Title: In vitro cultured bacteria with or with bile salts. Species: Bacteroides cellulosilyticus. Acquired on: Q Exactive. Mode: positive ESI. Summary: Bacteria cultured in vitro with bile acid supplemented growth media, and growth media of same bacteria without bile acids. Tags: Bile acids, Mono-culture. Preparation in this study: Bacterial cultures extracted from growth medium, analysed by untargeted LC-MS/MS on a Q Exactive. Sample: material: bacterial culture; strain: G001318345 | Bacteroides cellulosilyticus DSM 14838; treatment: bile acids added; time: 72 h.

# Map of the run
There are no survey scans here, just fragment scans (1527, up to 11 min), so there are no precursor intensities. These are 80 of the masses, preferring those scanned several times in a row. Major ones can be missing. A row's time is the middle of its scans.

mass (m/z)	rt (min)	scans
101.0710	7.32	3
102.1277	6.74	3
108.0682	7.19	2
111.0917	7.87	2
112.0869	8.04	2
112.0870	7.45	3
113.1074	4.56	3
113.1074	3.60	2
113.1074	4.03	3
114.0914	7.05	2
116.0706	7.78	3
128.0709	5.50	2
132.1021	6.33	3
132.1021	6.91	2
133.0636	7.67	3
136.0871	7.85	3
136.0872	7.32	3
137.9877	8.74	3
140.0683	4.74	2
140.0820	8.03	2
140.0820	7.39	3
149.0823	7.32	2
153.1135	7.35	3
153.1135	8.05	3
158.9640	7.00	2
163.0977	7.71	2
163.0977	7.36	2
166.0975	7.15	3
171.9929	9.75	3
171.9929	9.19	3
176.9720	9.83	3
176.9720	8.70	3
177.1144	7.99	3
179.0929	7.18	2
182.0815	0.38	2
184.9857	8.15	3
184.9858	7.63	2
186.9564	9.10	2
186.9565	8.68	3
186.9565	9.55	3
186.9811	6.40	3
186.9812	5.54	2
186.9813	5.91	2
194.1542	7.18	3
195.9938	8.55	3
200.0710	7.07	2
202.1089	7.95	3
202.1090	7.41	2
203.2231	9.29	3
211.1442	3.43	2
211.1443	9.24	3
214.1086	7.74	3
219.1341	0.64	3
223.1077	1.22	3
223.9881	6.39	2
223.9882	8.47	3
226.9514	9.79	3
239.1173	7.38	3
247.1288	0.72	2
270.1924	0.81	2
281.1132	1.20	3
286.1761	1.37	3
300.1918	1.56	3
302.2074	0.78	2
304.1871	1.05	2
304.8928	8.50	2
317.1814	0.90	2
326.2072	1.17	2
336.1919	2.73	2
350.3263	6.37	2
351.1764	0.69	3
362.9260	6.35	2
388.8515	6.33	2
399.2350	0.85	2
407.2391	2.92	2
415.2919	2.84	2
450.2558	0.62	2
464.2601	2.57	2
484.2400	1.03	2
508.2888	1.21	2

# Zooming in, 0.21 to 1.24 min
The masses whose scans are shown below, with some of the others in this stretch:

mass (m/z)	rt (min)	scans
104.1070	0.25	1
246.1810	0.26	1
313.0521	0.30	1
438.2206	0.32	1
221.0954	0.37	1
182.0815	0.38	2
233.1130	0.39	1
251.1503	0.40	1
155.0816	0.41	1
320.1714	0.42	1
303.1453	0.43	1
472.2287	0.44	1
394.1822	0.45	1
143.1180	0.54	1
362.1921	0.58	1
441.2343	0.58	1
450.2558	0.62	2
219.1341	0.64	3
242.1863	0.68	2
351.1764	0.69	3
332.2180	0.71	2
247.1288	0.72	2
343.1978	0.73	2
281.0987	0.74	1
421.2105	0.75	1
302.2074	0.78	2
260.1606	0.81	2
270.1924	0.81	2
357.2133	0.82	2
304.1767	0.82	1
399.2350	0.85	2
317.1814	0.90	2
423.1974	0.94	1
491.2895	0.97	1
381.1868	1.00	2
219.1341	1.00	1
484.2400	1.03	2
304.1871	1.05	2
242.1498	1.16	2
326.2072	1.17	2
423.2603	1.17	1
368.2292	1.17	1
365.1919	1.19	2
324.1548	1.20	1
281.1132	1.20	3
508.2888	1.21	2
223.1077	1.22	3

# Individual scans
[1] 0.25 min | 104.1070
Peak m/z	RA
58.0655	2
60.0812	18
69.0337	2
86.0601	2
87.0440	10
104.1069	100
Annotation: Best structure, with high confidence: Choline, C[N+](C)(C)CCO (C5H14NO, [M]+). Estimated probability 0.95.
Possible structures for C5H14NO [M]+ (probability):
Choline, C[N+](C)(C)CCO 0.95
none of these 0.05
Annotated peaks:
104.1069 precursor
60.0812 C3H10N+ protonated trimethylamine
58.0655 C3H8N+ dimethyliminium

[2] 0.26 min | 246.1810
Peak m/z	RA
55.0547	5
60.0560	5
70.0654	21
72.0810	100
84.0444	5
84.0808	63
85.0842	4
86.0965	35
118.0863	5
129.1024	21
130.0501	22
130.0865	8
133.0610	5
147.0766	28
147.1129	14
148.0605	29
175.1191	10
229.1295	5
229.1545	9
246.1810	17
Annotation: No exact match. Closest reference: Lysyl-Isoleucine, CCC(C)C(NC(=O)C(N)CCCCN)C(=O)O ([M+H]+ 260.1969), shifted by -14.0157 (-CH2). (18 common, 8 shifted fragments) Formula C11H23N3O3, [M+H]+. Suggests one CH2 fewer (demethylated form or lower homolog). The scaffold is a hypothesis.
Annotated peaks:
246.1810 precursor
229.1545 C11H21N2O3+ (loss of NH3)
147.1129 C6H15N2O2+ (loss of C5H9NO)
147.0766 C5H11N2O3+ (loss of C6H13N)
133.0610 C4H9N2O3+
130.0865 C6H12NO2+
130.0501 C5H8NO3+
129.1024 C6H13N2O+
118.0863 C5H12NO2+
86.0965 C5H12N+
84.0808 C5H10N+
84.0444 C4H6NO+
72.0810 C4H10N+
70.0654 C4H8N+
55.0547 C4H7+

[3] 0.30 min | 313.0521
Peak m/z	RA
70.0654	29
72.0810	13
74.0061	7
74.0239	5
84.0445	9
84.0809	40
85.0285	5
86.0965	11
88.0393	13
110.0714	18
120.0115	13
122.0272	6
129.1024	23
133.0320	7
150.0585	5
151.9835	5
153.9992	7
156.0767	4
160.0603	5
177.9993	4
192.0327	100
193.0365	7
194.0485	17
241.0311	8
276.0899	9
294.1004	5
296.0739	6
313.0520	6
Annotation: Likely formula C9H16N2O6S2 ([M+H]+, ion C9H17N2O6S2+). Estimated probability 0.98. Likely class: Carboxylic acids and derivatives.
Possible structures for C9H16N2O6S2 [M+H]+ (probability):
CC(O)C(=O)NC(CSSCC(N)C(=O)O)C(=O)O (in silico) 0.18
CC(NC(CSSCC(N)C(=O)O)C(=O)O)C(=O)O 0.03
none of these 0.79
Annotated peaks:
313.0520 precursor
241.0311 C6H13N2O4S2+ (loss of C3H4O2)
194.0485 C6H12NO4S+
192.0327 C6H10NO4S+
177.9993 C5H8NO2S2+
160.0603 C6H10NO4+
153.9992 C3H8NO2S2+
151.9835 C3H6NO2S2+
150.0585 C5H12NO2S+
133.0320 C5H9O2S+
129.1024 C6H13N2O+
122.0272 C3H8NO2S+
120.0115 C3H6NO2S+
88.0393 C3H6NO2+
86.0965 C5H12N+
85.0285 C4H5O2+
84.0809 C5H10N+
84.0445 C4H6NO+
74.0239 C2H4NO2+
74.0061 C2H4NS+
72.0810 C4H10N+
70.0654 C4H8N+

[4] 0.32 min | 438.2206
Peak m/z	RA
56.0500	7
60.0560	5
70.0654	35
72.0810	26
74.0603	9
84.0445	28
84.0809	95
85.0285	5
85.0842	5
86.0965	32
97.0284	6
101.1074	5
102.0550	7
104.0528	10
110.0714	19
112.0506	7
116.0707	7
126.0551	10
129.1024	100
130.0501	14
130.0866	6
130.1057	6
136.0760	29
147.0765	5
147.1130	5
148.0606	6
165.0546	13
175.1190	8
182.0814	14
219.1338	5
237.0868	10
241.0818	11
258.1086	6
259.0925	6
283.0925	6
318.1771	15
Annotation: Fragments with one fitting formula: 148.0606 C5H10NO4+, 147.0765 C5H11N2O3+, 136.0760 C8H10NO+, 130.0866 C6H12NO2+, 130.0501 C5H8NO3+, 129.1024 C6H13N2O+, 126.0551 C6H8NO2+, 116.0707 C5H10NO2+, 112.0506 C4H6N3O+, 110.0714 C5H8N3+, 102.0550 C4H8NO2+, 97.0284 C5H5O2+, 86.0965 C5H12N+, 85.0285 C4H5O2+, 84.0809 C5H10N+, 84.0445 C4H6NO+, 74.0603 C3H8NO+, 72.0810 C4H10N+, 70.0654 C4H8N+, 56.0500 C3H6N+. Often a marker: 136.0760 (tyrosine immonium), 110.0714 (histidine immonium), 86.0965 (leucine or isoleucine immonium); isomers are possible. No formula scored well. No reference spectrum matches.

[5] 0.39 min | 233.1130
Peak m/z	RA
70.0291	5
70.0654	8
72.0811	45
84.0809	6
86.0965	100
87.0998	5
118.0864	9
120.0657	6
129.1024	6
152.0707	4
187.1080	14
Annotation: Likely formula C9H16N2O5 ([M+H]+, ion C9H17N2O5+). Estimated probability 0.97.
Annotated peaks:
187.1080 C8H15N2O3+ (loss of CH2O2)
152.0707 C8H10NO2+
129.1024 C6H13N2O+
120.0657 C4H10NO3+
118.0864 C5H12NO2+
86.0965 C5H12N+
84.0809 C5H10N+
72.0811 C4H10N+
70.0654 C4H8N+
70.0291 C3H4NO+

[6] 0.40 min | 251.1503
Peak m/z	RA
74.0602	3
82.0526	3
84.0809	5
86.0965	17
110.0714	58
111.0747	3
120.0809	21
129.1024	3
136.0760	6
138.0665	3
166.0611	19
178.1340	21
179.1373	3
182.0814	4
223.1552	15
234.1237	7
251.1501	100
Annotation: Ion formula C12H19N4O2+; adduct and structure open. Estimated probability 0.99.
Annotated peaks:
251.1501 precursor
234.1237 C12H16N3O2+ (loss of NH3)
223.1552 C11H19N4O+ (loss of CO)
178.1340 C10H16N3+ (loss of C2H3NO2)
166.0611 C7H8N3O2+ (loss of C5H11N)
138.0665 C6H8N3O+
136.0760 C8H10NO+
129.1024 C6H13N2O+
120.0809 C8H10N+
110.0714 C5H8N3+
86.0965 C5H12N+
84.0809 C5H10N+
74.0602 C3H8NO+

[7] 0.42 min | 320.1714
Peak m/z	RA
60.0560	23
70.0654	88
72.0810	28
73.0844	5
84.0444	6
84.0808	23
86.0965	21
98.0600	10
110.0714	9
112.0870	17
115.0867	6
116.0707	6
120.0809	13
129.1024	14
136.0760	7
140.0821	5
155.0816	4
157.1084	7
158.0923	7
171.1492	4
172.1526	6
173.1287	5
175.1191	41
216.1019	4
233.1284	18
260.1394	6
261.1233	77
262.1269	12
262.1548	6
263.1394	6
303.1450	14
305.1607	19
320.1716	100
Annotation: Formula only (level 4): C15H21N5O3, [M+H]+.
Annotated peaks:
320.1716 precursor
303.1450 C15H19N4O3+ (loss of NH3)
263.1394 C14H19N2O3+ (loss of CH3N3)
262.1548 C14H20N3O2+ (loss of CH2N2O)
261.1233 C14H17N2O3+ (loss of CH5N3)
260.1394 C14H18N3O2+ (loss of CH4N2O)
233.1284 C13H17N2O2+ (loss of C2H5N3O)
216.1019 C13H14NO2+
175.1191 C6H15N4O2+
173.1287 C8H17N2O2+
171.1492 C9H19N2O+
158.0923 C6H12N3O2+
157.1084 C6H13N4O+
155.0816 C7H11N2O2+
140.0821 C6H10N3O+
136.0760 C8H10NO+
129.1024 C6H13N2O+
120.0809 C8H10N+
116.0707 C5H10NO2+
115.0867 C5H11N2O+
112.0870 C5H10N3+
110.0714 C5H8N3+
98.0600 C5H8NO+
86.0965 C5H12N+
84.0808 C5H10N+
84.0444 C4H6NO+
72.0810 C4H10N+
70.0654 C4H8N+

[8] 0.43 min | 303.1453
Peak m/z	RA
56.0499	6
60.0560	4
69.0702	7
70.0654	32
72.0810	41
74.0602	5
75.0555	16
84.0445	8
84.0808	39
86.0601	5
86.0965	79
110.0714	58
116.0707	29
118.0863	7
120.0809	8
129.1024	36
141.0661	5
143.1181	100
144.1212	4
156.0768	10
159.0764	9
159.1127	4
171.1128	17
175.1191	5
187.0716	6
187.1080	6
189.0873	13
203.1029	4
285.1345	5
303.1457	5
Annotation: Appears at about the same time as scan 7, and the two masses fit one molecule, C15H21N5O3, as [M+H]+ there and [M+H-NH3]+ here. So this ion is probably C15H19N4O3+.
Annotated peaks:
303.1457 precursor
285.1345 C15H17N4O2+ (loss of H2O)
187.1080 C8H15N2O3+
171.1128 C8H15N2O2+
159.1127 C7H15N2O2+
159.0764 C6H11N2O3+
156.0768 C6H10N3O2+
143.1181 C7H15N2O+
141.0661 C6H9N2O2+
129.1024 C6H13N2O+
120.0809 C8H10N+
118.0863 C5H12NO2+
116.0707 C5H10NO2+
110.0714 C5H8N3+
86.0965 C5H12N+
86.0601 C4H8NO+
84.0808 C5H10N+
84.0445 C4H6NO+
75.0555 C2H7N2O+
74.0602 C3H8NO+
72.0810 C4H10N+
70.0654 C4H8N+
69.0702 C5H9+
56.0499 C3H6N+

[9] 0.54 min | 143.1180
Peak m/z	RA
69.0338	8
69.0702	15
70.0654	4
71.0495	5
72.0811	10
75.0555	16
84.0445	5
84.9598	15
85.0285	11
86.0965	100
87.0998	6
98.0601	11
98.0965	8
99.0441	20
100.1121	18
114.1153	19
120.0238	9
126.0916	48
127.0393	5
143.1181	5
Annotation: Tentative composition C7H15N2O+. Estimated probability 0.81.
Annotated peaks:
143.1181 precursor
126.0916 C7H12NO+ (loss of NH3)
100.1121 C6H14N+ (loss of HNCO)
98.0965 C6H12N+ (loss of CH3NO)
98.0601 C5H8NO+ (loss of C2H7N)
86.0965 C5H12N+ (loss of C2H3NO)
84.0445 C4H6NO+ (loss of C3H9N)
75.0555 C2H7N2O+ (loss of C5H8)
72.0811 C4H10N+ (loss of C3H5NO)
71.0495 C4H7O+ (loss of C3H8N2)
70.0654 C4H8N+ (loss of C3H7NO)
69.0702 C5H9+ (loss of C2H6N2O)
69.0338 C4H5O+ (loss of C3H10N2)

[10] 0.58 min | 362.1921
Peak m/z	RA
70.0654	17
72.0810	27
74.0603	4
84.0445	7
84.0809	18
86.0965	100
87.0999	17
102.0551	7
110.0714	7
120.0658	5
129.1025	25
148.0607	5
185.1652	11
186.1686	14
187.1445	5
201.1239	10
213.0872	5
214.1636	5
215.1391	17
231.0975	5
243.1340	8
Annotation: Likely formula C15H27N3O7 ([M+H]+, ion C15H28N3O7+). Estimated probability 0.96.
Possible structures for C15H27N3O7 [M+H]+ (probability):
Leu-Glu-Thr, CC(C)CC(N)C(=O)NC(CCC(=O)O)C(=O)NC(C(=O)O)C(C)O 0.09
Ile-Glu-Thr, CCC(C)C(N)C(=O)NC(CCC(=O)O)C(=O)NC(C(=O)O)C(C)O 0.05
Leu-Thr-Glu, CC(C)CC(N)C(=O)NC(C(=O)NC(CCC(=O)O)C(=O)O)C(C)O 0.04
none of these 0.82
Annotated peaks:
243.1340 C11H19N2O4+
231.0975 C9H15N2O5+
215.1391 C10H19N2O3+
213.0872 C9H13N2O4+
201.1239 C9H17N2O3+
187.1445 C9H19N2O2+
185.1652 C10H21N2O+
148.0607 C5H10NO4+
129.1025 C6H13N2O+
120.0658 C4H10NO3+
110.0714 C5H8N3+
102.0551 C4H8NO2+
86.0965 C5H12N+
84.0809 C5H10N+
84.0445 C4H6NO+
74.0603 C3H8NO+
72.0810 C4H10N+
70.0654 C4H8N+

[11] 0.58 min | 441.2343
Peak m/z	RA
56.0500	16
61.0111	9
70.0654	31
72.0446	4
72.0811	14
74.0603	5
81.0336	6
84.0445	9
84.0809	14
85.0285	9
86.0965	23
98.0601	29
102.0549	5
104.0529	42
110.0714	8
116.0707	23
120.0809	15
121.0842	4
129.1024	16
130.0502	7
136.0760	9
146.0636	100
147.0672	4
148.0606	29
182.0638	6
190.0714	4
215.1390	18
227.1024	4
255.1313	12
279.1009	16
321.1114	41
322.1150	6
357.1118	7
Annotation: Likely formula C20H32N4O7 ([M+H]+, ion C20H33N4O7+). A better scan would help confirm this. Estimated probability 0.86.
Annotated peaks:
279.1009 C18H15O3+
227.1024 C10H15N2O4+
215.1390 C10H19N2O3+
190.0714 C7H12NO5+
148.0606 C5H10NO4+
136.0760 C8H10NO+
130.0502 C5H8NO3+
129.1024 C6H13N2O+
120.0809 C8H10N+
116.0707 C5H10NO2+
110.0714 C5H8N3+
102.0549 C4H8NO2+
98.0601 C5H8NO+
86.0965 C5H12N+
85.0285 C4H5O2+
84.0809 C5H10N+
84.0445 C4H6NO+
81.0336 C5H5O+
74.0603 C3H8NO+
72.0811 C4H10N+
72.0446 C3H6NO+
70.0654 C4H8N+
56.0500 C3H6N+

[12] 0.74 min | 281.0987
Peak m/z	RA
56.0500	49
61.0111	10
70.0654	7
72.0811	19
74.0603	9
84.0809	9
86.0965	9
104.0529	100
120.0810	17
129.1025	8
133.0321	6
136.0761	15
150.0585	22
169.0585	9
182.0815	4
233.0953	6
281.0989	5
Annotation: [M+H]+ of C10H20N2O3S2; probably H-met-met-oh, CSCCC(N)C(=O)NC(CCSC)C(=O)O or a near isomer. Estimated probability 0.76. Likely class: Carboxylic acids and derivatives.
Annotated peaks:
281.0989 precursor
233.0953 C9H17N2O3S+ (loss of CH4S)
150.0585 C5H12NO2S+
136.0761 C8H10NO+
133.0321 C5H9O2S+
129.1025 C6H13N2O+
120.0810 C8H10N+
104.0529 C4H10NS+
86.0965 C5H12N+
84.0809 C5H10N+
74.0603 C3H8NO+
72.0811 C4H10N+
70.0654 C4H8N+
61.0111 C2H5S+
56.0500 C3H6N+

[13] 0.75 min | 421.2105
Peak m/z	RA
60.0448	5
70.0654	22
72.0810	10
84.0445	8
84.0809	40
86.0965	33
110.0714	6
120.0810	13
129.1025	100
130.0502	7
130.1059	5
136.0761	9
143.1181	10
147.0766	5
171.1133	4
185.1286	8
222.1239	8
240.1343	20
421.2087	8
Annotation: Tentative composition C20H29N4O6+. Estimated probability 0.51.
Possible structures for C20H30N4O7 [M+H-H2O]+ (probability):
Glu-Lys-Tyr, NCCCCC(NC(=O)C(N)CCC(=O)O)C(=O)NC(Cc1ccc(O)cc1)C(=O)O 0.29
none of these 0.71
Annotated peaks:
421.2087 precursor
240.1343 C11H18N3O3+
222.1239 C11H16N3O2+
185.1286 C9H17N2O2+
171.1133 C8H15N2O2+
147.0766 C5H11N2O3+
143.1181 C7H15N2O+
136.0761 C8H10NO+
130.0502 C5H8NO3+
129.1025 C6H13N2O+
120.0810 C8H10N+
110.0714 C5H8N3+
86.0965 C5H12N+
84.0809 C5H10N+
84.0445 C4H6NO+
72.0810 C4H10N+
70.0654 C4H8N+
60.0448 C2H6NO+

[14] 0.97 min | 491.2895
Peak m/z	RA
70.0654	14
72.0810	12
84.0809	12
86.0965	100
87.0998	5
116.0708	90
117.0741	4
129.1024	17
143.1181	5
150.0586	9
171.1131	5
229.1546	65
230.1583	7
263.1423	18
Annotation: Fragments with one fitting formula: 171.1131 C8H15N2O2+, 129.1024 C6H13N2O+, 116.0708 C5H10NO2+, 86.0965 C5H12N+, 84.0809 C5H10N+, 72.0810 C4H10N+, 70.0654 C4H8N+. Often a marker: 86.0965 (leucine or isoleucine immonium); isomers are possible. Tentative formulas, best first: C22H43N4O6S+, score 0.31. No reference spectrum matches.

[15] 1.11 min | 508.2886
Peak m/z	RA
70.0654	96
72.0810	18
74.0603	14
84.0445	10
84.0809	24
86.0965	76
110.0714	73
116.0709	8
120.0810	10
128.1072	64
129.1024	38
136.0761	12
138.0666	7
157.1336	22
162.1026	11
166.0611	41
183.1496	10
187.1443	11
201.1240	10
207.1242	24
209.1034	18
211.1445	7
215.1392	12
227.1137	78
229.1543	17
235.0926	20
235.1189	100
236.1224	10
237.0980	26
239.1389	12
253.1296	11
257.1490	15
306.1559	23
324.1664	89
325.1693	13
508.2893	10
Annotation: Likely formula C23H37N7O6 ([M+H]+, ion C23H38N7O6+). Estimated probability 0.84. Likely class: Polypeptides.
Annotated peaks:
508.2893 precursor
324.1664 C14H22N5O4+
306.1559 C14H20N5O3+
257.1490 C12H21N2O4+
253.1296 C11H17N4O3+
239.1389 C12H19N2O3+
237.0980 C10H13N4O3+
235.1189 C11H15N4O2+
235.0926 C8H15N2O6+
229.1543 C11H21N2O3+
227.1137 C9H15N4O3+
215.1392 C10H19N2O3+
211.1445 C11H19N2O2+
209.1034 C9H13N4O2+
207.1242 C10H15N4O+
201.1240 C9H17N2O3+
187.1443 C9H19N2O2+
183.1496 C10H19N2O+
166.0611 C7H8N3O2+
162.1026 C9H12N3+
157.1336 C8H17N2O+
138.0666 C6H8N3O+
136.0761 C8H10NO+
129.1024 C6H13N2O+
128.1072 C7H14NO+
120.0810 C8H10N+
116.0709 C5H10NO2+
110.0714 C5H8N3+
86.0965 C5H12N+
84.0809 C5H10N+
84.0445 C4H6NO+
74.0603 C3H8NO+
72.0810 C4H10N+
70.0654 C4H8N+

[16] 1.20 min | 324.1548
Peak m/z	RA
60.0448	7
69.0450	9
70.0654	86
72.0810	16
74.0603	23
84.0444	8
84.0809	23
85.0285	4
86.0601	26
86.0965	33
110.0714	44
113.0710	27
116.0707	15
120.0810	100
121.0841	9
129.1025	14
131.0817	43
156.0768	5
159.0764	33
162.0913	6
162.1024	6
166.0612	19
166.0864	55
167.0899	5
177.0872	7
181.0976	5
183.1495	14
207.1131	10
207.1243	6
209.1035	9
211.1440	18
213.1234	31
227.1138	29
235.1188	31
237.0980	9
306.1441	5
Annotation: Likely formula C15H21N3O5 ([M+H]+, ion C15H22N3O5+). Estimated probability 0.95.
Possible structures for C15H21N3O5 [M+H]+ (probability):
Ala-Ser-Phe, CC(N)C(=O)NC(CO)C(=O)NC(Cc1ccccc1)C(=O)O 0.22
Gly-Thr-Phe, CC(O)C(NC(=O)CN)C(=O)NC(Cc1ccccc1)C(=O)O 0.03
none of these 0.75
Annotated peaks:
306.1441 C15H20N3O4+ (loss of H2O)
213.1234 C10H17N2O3+
211.1440 C11H19N2O2+
207.1131 C11H15N2O2+
183.1495 C10H19N2O+
181.0976 C9H13N2O2+
177.0872 C6H13N2O4+
166.0864 C9H12NO2+
166.0612 C7H8N3O2+
162.1024 C9H12N3+
162.0913 C10H12NO+
159.0764 C6H11N2O3+
156.0768 C6H10N3O2+
131.0817 C5H11N2O2+
129.1025 C6H13N2O+
120.0810 C8H10N+
116.0707 C5H10NO2+
113.0710 C5H9N2O+
110.0714 C5H8N3+
86.0965 C5H12N+
86.0601 C4H8NO+
85.0285 C4H5O2+
84.0809 C5H10N+
84.0444 C4H6NO+
74.0603 C3H8NO+
72.0810 C4H10N+
70.0654 C4H8N+
69.0450 C3H5N2+
60.0448 C2H6NO+

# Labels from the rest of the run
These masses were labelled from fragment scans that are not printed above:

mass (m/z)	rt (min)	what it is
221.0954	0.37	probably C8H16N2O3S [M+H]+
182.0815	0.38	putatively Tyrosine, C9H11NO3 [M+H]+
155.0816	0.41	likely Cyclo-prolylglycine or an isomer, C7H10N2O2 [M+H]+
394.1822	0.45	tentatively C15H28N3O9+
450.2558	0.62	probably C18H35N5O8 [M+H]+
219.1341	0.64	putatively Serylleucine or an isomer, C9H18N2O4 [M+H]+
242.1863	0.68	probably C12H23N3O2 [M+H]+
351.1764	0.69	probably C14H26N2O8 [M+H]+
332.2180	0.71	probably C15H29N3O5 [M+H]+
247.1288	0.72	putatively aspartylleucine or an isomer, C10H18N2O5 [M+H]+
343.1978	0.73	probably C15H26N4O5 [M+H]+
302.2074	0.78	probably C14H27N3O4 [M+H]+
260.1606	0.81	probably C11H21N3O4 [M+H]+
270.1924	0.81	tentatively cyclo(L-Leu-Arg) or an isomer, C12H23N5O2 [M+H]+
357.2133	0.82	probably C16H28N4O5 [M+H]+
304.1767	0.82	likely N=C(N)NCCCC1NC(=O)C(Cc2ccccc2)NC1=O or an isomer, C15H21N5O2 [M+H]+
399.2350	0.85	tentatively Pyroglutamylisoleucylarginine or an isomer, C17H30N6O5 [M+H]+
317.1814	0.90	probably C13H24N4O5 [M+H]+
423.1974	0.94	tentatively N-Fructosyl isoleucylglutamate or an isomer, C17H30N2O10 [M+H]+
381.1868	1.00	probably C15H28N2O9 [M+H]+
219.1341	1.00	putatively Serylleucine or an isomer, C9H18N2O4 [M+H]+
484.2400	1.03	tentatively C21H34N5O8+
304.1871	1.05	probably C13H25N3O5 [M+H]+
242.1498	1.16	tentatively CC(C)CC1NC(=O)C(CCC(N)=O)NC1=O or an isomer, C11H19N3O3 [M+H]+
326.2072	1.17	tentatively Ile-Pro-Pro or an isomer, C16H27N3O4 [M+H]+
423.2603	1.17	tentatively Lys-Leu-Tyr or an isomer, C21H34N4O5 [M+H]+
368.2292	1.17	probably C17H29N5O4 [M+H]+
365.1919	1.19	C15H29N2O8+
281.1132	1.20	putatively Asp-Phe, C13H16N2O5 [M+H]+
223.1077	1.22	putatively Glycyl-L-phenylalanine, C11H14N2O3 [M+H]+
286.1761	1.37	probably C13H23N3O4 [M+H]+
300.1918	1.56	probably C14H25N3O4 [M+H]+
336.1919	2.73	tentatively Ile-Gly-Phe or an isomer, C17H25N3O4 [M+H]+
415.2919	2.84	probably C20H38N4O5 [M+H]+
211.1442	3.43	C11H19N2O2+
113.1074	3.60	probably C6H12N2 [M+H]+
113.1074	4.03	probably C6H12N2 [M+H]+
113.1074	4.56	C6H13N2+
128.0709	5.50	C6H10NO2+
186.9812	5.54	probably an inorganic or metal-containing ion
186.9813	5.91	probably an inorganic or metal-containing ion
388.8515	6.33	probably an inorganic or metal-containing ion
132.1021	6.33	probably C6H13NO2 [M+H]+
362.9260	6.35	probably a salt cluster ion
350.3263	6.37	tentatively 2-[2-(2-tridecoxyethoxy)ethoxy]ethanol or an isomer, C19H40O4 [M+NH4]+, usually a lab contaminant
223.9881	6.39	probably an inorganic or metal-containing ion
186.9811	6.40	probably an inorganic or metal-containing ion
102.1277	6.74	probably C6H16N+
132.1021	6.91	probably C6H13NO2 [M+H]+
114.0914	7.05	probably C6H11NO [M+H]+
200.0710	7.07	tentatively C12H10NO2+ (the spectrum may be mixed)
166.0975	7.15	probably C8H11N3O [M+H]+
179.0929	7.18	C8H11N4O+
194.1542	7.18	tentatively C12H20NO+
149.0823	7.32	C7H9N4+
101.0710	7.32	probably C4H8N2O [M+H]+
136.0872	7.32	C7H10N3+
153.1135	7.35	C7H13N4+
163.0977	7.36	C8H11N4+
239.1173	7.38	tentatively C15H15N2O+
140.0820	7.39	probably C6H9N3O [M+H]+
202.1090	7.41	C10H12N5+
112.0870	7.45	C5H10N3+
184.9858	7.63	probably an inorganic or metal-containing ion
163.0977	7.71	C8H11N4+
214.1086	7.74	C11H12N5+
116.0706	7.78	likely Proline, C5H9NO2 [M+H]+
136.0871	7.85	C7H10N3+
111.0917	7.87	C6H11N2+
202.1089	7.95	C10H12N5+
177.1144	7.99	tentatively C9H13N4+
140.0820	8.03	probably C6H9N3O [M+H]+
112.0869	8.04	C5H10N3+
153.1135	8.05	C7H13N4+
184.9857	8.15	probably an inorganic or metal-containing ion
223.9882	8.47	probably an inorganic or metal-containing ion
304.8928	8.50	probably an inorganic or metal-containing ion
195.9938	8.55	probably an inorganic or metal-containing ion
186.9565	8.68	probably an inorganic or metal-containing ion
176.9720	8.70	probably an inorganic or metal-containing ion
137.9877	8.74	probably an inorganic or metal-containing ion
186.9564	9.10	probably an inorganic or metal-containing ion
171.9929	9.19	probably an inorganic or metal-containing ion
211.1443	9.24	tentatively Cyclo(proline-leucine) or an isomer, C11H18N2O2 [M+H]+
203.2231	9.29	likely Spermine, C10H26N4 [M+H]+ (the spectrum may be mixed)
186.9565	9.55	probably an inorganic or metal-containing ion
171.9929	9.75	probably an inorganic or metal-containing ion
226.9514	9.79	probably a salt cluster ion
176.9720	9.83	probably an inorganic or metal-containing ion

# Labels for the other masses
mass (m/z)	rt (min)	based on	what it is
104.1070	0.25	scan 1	Choline, C5H14NO [M]+
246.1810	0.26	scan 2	probably C11H23N3O3 [M+H]+
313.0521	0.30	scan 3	probably C9H16N2O6S2 [M+H]+
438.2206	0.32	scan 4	unknown
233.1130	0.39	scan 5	probably C9H16N2O5 [M+H]+
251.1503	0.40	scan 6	C12H19N4O2+
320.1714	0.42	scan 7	probably C15H21N5O3 [M+H]+
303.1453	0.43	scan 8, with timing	probably [M+H-NH3]+ of the molecule that gives 320.1714 (C15H21N5O3)
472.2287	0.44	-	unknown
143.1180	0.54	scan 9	tentatively C7H15N2O+
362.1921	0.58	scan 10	probably C15H27N3O7 [M+H]+
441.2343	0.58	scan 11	probably C20H32N4O7 [M+H]+
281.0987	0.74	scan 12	likely H-met-met-oh or an isomer, C10H20N2O3S2 [M+H]+
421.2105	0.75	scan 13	tentatively C20H29N4O6+
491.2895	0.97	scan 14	unknown
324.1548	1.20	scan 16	probably C15H21N3O5 [M+H]+
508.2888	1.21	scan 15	probably C23H37N7O6 [M+H]+
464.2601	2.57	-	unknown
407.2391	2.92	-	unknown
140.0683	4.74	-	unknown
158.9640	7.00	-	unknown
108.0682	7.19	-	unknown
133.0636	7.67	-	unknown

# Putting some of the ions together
- At 0.42 min, 2 masses probably come from one molecule, C15H21N5O3: 320.1714 [M+H]+ and 303.1453 [M+H-NH3]+.